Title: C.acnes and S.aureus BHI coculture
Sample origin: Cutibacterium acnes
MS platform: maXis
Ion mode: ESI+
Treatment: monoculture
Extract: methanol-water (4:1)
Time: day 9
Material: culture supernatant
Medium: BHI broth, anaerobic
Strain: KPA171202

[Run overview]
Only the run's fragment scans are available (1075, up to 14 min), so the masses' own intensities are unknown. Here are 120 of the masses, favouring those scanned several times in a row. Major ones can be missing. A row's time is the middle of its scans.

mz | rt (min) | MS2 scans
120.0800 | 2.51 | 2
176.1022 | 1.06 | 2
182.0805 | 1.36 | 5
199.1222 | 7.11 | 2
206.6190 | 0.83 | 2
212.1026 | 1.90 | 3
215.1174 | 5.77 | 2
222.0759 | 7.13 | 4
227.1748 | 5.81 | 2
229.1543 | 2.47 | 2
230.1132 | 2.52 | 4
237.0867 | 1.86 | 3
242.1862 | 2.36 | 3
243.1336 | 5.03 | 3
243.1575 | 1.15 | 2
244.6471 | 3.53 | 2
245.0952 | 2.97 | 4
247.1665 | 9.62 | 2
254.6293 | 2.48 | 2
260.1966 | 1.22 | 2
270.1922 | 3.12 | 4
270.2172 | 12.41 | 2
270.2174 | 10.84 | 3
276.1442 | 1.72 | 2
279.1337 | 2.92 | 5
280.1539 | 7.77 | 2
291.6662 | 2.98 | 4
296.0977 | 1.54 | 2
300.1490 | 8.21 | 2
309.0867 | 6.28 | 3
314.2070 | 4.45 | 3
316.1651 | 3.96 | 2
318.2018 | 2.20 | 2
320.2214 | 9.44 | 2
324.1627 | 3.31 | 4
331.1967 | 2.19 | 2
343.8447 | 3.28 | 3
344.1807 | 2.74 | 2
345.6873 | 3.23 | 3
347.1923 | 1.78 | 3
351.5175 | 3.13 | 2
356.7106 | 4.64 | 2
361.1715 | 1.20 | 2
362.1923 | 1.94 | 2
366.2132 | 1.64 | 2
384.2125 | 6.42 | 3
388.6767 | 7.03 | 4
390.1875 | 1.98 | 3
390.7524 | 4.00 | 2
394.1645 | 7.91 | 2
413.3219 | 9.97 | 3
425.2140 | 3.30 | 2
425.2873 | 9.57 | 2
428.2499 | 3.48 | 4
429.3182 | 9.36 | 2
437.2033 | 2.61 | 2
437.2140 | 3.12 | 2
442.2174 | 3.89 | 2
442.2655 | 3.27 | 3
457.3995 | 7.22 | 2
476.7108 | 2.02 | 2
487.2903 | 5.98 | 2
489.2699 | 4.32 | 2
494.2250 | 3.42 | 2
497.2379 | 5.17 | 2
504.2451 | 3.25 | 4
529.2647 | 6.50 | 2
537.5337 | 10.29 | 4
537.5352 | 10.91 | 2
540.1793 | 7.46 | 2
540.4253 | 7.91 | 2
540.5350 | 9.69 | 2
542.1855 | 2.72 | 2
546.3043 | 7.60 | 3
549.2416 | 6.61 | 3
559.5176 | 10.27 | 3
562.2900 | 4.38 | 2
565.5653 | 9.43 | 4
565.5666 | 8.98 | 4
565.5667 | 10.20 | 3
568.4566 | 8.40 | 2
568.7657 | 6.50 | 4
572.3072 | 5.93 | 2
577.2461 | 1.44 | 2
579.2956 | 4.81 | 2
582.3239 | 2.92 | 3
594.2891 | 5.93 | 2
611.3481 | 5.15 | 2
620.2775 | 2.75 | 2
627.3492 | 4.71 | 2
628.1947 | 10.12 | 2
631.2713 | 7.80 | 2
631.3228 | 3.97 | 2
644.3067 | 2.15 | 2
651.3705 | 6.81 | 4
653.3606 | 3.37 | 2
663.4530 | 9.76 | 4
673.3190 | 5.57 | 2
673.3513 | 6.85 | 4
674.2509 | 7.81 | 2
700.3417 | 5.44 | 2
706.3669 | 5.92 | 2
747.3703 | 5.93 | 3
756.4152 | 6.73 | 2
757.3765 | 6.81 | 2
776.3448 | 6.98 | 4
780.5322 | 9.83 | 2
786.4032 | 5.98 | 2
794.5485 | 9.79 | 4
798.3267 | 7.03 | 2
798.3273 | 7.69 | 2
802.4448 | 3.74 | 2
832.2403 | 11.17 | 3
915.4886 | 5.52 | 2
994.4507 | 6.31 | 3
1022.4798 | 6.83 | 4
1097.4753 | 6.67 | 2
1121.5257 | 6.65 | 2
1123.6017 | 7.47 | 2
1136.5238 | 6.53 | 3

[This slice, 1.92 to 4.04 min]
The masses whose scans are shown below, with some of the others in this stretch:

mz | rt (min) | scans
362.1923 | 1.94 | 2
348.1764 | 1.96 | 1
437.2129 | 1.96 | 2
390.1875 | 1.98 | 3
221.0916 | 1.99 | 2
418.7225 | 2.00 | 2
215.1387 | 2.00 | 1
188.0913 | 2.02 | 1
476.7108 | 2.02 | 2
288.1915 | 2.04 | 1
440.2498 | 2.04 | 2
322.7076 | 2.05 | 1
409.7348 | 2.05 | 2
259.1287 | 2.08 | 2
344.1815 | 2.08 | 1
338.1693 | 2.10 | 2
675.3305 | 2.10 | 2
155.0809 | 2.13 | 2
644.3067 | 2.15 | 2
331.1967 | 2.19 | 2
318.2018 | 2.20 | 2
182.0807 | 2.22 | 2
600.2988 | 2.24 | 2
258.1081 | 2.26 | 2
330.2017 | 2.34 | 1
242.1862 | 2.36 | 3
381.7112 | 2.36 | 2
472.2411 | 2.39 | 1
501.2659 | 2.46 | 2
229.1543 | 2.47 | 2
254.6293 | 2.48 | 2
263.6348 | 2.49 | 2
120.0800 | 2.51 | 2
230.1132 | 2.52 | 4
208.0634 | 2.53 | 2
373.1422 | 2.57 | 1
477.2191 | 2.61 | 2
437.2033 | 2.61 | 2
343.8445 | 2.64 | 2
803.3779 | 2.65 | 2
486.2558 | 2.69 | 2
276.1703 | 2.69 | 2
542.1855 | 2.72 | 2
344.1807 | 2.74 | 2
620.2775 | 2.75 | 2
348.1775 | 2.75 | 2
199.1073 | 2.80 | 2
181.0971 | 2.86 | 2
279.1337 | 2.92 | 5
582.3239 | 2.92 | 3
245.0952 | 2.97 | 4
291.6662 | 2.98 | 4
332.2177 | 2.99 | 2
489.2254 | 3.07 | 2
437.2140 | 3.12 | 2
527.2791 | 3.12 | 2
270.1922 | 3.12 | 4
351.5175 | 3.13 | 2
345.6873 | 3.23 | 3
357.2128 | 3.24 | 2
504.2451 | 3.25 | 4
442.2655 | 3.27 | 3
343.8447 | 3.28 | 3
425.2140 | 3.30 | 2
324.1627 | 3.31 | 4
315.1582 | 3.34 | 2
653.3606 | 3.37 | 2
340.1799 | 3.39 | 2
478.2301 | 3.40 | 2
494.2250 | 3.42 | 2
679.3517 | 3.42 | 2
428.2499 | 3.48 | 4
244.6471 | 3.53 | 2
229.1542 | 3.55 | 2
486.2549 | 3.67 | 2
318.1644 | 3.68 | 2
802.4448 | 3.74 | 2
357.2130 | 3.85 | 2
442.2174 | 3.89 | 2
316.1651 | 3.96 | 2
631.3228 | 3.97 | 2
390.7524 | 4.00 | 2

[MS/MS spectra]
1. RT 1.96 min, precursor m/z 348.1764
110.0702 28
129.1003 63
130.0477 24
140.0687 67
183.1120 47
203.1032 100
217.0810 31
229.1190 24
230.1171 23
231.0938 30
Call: Ion formula C14H26N3O7+; adduct and structure open. A better scan would help confirm this.

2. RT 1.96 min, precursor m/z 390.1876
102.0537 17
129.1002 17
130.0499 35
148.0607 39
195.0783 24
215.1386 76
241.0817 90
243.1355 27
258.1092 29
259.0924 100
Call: Assigned ions: 241.0817 C10H13N2O5+, 215.1386 C10H19N2O3+. Tentative composition C16H28N3O8+. (p = 0.82)

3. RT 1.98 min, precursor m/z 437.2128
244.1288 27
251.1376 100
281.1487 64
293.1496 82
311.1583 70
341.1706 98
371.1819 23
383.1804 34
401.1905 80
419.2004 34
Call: Precursor loses H2O to 419.2004, 2 H2O to 401.1905, 3 H2O to 383.1804.

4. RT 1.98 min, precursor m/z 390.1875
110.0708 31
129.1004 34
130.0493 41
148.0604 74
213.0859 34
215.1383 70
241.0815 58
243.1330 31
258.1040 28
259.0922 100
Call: Assigned ions: 259.0922 C10H15N2O6+, 241.0815 C10H13N2O5+, 215.1383 C10H19N2O3+, 148.0604 C5H10NO4+. C16H28N3O8+; most likely C16H27N3O8 as [M+H]+. No structure assigned. (p = 0.79)

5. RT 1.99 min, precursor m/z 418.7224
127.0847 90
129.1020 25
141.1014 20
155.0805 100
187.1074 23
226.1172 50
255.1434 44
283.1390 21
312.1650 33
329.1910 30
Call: Small ions: 155.0805 C7H11N2O2+, 141.1014 C7H13N2O+, 129.1020 C6H13N2O+.

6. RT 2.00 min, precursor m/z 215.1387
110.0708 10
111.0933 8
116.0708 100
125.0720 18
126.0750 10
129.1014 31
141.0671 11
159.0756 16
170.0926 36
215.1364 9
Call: Fragments: 159.0756 C6H11N2O3+, 129.1014 C6H13N2O+, 116.0708 C5H10NO2+. C10H19N2O3+; most likely C10H18N2O3 as [M+H]+. No structure assigned. (p = 0.74)

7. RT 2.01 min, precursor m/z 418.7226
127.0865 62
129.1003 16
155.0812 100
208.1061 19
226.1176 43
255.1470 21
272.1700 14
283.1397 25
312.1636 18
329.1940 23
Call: Small ions: 127.0865 C6H11N2O+.

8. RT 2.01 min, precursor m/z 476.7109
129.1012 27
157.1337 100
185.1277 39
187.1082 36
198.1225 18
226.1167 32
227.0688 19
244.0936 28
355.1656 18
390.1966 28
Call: Unassigned.

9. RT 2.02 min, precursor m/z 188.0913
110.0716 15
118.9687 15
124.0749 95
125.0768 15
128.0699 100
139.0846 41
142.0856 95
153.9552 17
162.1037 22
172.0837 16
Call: Assigned ions: 142.0856 C7H12NO2+, 128.0699 C6H10NO2+, 124.0749 C7H10NO+. C8H14NO4+; most likely C8H13NO4 as [M+H]+. No structure assigned. (p = 0.87) Class: Carboxylic acids and derivatives.

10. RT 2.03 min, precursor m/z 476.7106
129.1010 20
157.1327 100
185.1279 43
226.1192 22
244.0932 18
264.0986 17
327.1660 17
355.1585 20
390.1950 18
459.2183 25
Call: Small ions: 157.1327 C8H17N2O+.

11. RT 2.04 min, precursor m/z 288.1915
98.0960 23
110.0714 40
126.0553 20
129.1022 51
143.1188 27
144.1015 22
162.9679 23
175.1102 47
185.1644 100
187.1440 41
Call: Candidate ion formulas, none certain: C13H26N3O4+ 0.31. Small ions: 144.1015 C7H14NO2+, 129.1022 C6H13N2O+, 98.0960 C6H12N+.

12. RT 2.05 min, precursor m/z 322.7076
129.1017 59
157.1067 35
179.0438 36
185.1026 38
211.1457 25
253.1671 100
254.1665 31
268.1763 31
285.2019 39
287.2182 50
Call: Unknown.

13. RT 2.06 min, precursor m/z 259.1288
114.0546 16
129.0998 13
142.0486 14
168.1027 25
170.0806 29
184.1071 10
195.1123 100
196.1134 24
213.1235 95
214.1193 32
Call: Tentative composition C11H19N2O5+. A better scan would help confirm this.

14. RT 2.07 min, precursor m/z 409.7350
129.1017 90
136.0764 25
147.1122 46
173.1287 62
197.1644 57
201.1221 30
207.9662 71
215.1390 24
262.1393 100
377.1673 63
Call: Small ions: 147.1122 C6H15N2O2+, 129.1017 C6H13N2O+.

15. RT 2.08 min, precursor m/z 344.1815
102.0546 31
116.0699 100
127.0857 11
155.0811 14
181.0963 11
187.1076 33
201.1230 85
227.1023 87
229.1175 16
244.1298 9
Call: C15H26N3O6+; most likely C15H25N3O6 as [M+H]+. No structure assigned. (p = 0.70)

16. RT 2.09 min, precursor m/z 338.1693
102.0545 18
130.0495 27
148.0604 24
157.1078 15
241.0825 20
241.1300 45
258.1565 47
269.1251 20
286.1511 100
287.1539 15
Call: Small ions: 130.0495 C5H8NO3+, 102.0545 C4H8NO2+.

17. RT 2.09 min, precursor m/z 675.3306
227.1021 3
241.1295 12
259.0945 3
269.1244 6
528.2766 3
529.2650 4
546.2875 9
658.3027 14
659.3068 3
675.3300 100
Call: C27H47N8O12+; most likely C27H46N8O12 as [M+H]+. No structure assigned. (p = 0.88). Class: Polypeptides.
Ranked candidates for C27H46N8O12 [M+H]+: CC(C)CC(NC(=O)C(CCC(=O)O)NC(=O)C(N)CCCN=C(N)N)C(=O)NC(CCC(=O)O)C(=O)NC(CCC(=O)O)C(=O)O 0.16; CCC(C)C(NC(=O)C(CCC(=O)O)NC(=O)C(N)CCCNC(=N)N)C(=O)NC(CCC(=O)O)C(=O)NC(CCC(=O)O)C(=O)O (in silico) 0.05; not listed 0.79

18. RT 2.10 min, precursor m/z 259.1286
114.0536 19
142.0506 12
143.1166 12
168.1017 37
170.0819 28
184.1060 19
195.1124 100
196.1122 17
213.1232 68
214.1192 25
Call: Fragment formulas: 213.1232 C10H17N2O3+, 195.1124 C10H15N2O2+, 168.1017 C9H14NO2+, 143.1166 C7H15N2O+, 114.0536 C5H8NO2+. Tentative composition C11H19N2O5+. (p = 0.61)

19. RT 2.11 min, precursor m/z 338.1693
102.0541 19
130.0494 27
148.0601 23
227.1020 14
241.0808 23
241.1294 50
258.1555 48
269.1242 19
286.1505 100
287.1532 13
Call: Small ions: 130.0494 C5H8NO3+, 102.0541 C4H8NO2+.

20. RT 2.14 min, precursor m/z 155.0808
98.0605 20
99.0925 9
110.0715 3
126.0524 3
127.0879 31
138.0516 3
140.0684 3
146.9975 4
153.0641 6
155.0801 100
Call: Ion formula C7H11N2O2+; adduct and structure open. A better scan would help confirm this.

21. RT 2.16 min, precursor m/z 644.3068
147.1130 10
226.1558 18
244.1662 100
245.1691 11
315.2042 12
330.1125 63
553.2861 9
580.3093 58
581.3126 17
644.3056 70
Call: Tentative composition C27H46N7O9S+. (p = 0.68)

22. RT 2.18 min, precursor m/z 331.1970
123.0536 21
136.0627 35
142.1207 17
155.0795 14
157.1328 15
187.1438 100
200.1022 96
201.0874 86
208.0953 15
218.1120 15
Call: Peaks explained: 218.1120 C8H16N3O4+, 208.0953 C11H14NO3+, 200.1022 C8H14N3O3+, 187.1438 C9H19N2O2+, 157.1328 C8H17N2O+. C14H27N4O5+; most likely C14H26N4O5 as [M+H]+. No structure assigned. (p = 0.85)

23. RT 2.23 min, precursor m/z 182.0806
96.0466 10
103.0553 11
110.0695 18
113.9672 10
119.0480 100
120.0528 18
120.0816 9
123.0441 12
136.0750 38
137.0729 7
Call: [M+H]+ of C9H11NO3: Tyrosine, NC(Cc1ccc(O)cc1)C(=O)O. (p = 0.90). Class: Carboxylic acids and derivatives. A better scan would help confirm this.
Ranked candidates for C9H11NO3 [M+H]+: Tyrosine, NC(Cc1ccc(O)cc1)C(=O)O 0.90; not listed 0.10

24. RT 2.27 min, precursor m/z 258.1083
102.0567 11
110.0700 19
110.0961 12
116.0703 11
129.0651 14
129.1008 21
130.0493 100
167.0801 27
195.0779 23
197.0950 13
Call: C10H16N3O5+; most likely C10H15N3O5 as [M+H]+. No structure assigned. (p = 0.78). Class: Carboxylic acids and derivatives.
Ranked candidates for C10H17N3O6 [M+H-H2O]+: gamma-Glutamylglutamine, NC(=O)CCC(NC(=O)CCC(N)C(=O)O)C(=O)O 0.12; not listed 0.88

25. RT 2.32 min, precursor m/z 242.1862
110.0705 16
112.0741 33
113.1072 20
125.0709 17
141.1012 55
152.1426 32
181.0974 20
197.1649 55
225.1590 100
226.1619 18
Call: Precursor loses NH3 to 225.1590, CH3NO to 197.1649. Small ions: 152.1426 C10H18N+, 125.0709 C6H9N2O+, 113.1072 C6H13N2+, 110.0705 C5H8N3+. Commonly read as 110.0705 (histidine immonium), though other structures fit.

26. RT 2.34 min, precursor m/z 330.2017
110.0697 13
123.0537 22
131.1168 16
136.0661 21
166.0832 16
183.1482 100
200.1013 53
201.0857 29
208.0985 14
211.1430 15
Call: C15H28N3O5+; most likely C15H27N3O5 as [M+H]+. No structure assigned. (p = 0.73).
Ranked candidates for C15H27N3O5 [M+H]+: Pro-Ile-Thr, CCC(C)C(NC(=O)C1CCCN1)C(=O)NC(C(=O)O)C(C)O 0.14; Leu-Pro-Thr, CC(C)CC(N)C(=O)N1CCCC1C(=O)NC(C(=O)O)C(C)O 0.08; Ile-Pro-Thr, CCC(C)C(N)C(=O)N1CCCC1C(=O)NC(C(=O)O)C(C)O 0.04; not listed 0.74

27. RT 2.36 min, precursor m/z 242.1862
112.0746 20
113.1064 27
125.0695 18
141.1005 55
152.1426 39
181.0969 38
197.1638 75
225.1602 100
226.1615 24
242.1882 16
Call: Precursor loses CH3NO to 197.1638. Small ions: 152.1426 C10H18N+, 113.1064 C6H13N2+.

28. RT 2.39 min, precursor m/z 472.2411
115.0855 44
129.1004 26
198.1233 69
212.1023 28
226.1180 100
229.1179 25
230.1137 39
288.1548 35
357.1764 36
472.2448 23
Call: Small ions: 115.0855 C5H11N2O+.

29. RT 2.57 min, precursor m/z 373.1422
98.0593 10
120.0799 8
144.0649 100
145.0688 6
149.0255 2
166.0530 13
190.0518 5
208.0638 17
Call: Small ions: 144.0649 C6H10NO3+, 120.0799 C8H10N+, 98.0593 C5H8NO+.

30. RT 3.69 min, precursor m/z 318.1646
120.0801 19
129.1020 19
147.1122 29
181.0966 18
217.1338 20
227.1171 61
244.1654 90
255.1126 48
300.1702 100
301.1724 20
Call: Small ions: 147.1122 C6H15N2O2+, 129.1020 C6H13N2O+, 120.0801 C8H10N+. Commonly read as 120.0801 (phenylalanine immonium), though other structures fit.

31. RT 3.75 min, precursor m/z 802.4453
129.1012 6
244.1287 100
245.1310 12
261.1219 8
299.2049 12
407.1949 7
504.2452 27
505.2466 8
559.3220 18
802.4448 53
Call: Peaks explained: 261.1219 C14H17N2O3+, 129.1012 C6H13N2O+. Tentatively CC(NC(=O)C(N)CCCCN)C(=O)NC(C(=O)N1CCCC1C(=O)NC(Cc1ccc(O)cc1)C(=O)N1CCCC1C(=O)NC(CCC(N)=O)C(=O)O)C(C)C or a related isomer (C38H59N9O10, [M+H]+). (p = 0.52)

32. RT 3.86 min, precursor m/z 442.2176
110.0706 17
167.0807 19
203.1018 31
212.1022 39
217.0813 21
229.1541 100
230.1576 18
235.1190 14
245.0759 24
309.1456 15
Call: Candidate ion formulas, none certain: C20H32N3O8+ 0.40. Small ions: 167.0807 C8H11N2O2+, 110.0706 C5H8N3+. Commonly read as 110.0706 (histidine immonium), though other structures fit.

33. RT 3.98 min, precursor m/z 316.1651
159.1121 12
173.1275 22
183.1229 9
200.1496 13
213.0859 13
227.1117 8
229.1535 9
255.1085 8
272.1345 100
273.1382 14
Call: No annotation.

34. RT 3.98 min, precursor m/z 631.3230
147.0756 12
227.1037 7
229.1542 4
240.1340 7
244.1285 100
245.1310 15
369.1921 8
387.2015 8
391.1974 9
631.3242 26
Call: C26H47N8O8S+; most likely C26H46N8O8S as [M+H]+. No structure assigned. A better scan would help confirm this. (p = 0.86)

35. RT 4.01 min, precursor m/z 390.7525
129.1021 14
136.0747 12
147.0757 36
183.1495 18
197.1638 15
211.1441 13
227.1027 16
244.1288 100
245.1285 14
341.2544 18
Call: Small ions: 147.0757 C5H11N2O3+, 129.1021 C6H13N2O+.

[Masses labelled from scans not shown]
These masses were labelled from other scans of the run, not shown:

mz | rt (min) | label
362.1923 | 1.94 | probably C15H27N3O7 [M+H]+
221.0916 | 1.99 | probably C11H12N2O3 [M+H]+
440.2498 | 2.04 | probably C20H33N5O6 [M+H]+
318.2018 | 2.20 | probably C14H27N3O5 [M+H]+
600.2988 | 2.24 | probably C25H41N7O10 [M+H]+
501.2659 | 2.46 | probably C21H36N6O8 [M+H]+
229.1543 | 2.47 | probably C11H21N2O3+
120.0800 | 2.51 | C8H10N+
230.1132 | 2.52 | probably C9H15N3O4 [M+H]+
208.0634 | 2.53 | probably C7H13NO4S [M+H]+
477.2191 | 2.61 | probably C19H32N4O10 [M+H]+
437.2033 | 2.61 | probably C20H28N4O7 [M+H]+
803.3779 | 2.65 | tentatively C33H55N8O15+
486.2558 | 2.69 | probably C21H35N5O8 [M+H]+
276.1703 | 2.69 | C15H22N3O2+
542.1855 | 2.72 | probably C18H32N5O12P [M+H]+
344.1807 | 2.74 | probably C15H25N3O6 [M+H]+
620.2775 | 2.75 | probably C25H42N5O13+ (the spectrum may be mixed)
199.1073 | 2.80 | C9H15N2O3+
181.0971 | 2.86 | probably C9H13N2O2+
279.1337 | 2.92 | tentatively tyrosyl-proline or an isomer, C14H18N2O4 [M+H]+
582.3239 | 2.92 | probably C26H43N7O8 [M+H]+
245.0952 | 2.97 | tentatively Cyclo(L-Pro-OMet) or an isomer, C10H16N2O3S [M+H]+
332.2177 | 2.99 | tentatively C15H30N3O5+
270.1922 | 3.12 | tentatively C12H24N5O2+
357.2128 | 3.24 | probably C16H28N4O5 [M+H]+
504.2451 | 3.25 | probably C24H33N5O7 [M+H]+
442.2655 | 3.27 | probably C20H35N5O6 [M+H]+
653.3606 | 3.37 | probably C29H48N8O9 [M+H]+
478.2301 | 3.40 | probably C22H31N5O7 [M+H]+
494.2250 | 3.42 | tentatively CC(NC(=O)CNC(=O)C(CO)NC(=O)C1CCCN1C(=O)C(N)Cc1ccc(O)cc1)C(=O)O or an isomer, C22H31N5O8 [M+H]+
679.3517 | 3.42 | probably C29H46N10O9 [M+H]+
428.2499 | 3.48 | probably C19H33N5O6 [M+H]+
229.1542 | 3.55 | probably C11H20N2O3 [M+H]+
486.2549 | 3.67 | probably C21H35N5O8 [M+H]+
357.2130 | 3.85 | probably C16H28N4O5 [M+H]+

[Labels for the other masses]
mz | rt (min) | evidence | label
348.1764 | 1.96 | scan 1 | probably C14H26N3O7+
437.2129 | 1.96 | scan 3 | unassigned
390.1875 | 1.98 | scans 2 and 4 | probably C16H27N3O8 [M+H]+
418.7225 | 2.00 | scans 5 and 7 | unassigned
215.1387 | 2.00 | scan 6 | probably C10H18N2O3 [M+H]+
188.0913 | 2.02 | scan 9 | probably C8H13NO4 [M+H]+
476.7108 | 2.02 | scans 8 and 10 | unassigned
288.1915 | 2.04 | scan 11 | unassigned
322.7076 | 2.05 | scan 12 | unassigned
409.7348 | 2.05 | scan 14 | unassigned
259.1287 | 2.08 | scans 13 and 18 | tentatively C11H19N2O5+
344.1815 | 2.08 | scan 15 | probably C15H25N3O6 [M+H]+
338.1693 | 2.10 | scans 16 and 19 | unassigned
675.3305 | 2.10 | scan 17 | probably C27H46N8O12 [M+H]+
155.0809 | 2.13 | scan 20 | probably C7H11N2O2+
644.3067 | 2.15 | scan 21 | tentatively C27H46N7O9S+
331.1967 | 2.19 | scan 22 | probably C14H26N4O5 [M+H]+
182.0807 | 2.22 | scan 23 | likely Tyrosine, C9H11NO3 [M+H]+
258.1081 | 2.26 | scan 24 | probably C10H15N3O5 [M+H]+
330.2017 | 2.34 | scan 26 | probably C15H27N3O5 [M+H]+
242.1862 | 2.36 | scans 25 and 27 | unassigned
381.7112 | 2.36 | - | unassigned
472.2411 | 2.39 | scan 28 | unassigned
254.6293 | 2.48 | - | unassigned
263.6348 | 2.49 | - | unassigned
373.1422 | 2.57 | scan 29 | unassigned
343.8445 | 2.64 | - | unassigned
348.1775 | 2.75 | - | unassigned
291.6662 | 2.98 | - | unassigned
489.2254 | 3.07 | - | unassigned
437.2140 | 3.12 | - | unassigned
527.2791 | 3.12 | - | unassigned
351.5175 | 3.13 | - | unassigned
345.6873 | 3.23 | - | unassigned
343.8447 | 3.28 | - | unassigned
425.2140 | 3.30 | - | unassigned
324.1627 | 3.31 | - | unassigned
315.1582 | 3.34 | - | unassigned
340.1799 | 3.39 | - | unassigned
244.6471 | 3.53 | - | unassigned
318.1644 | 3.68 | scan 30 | unassigned
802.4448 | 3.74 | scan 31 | tentatively CC(NC(=O)C(N)CCCCN)C(=O)NC(C(=O)N1CCCC1C(=O)NC(Cc1ccc(O)cc1)C(=O)N1CCCC1C(=O)NC(CCC(N)=O)C(=O)O)C(C)C or an isomer, C38H59N9O10 [M+H]+
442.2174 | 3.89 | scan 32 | unassigned
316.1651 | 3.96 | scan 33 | unassigned
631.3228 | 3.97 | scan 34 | probably C26H46N8O8S [M+H]+
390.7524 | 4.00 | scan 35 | unassigned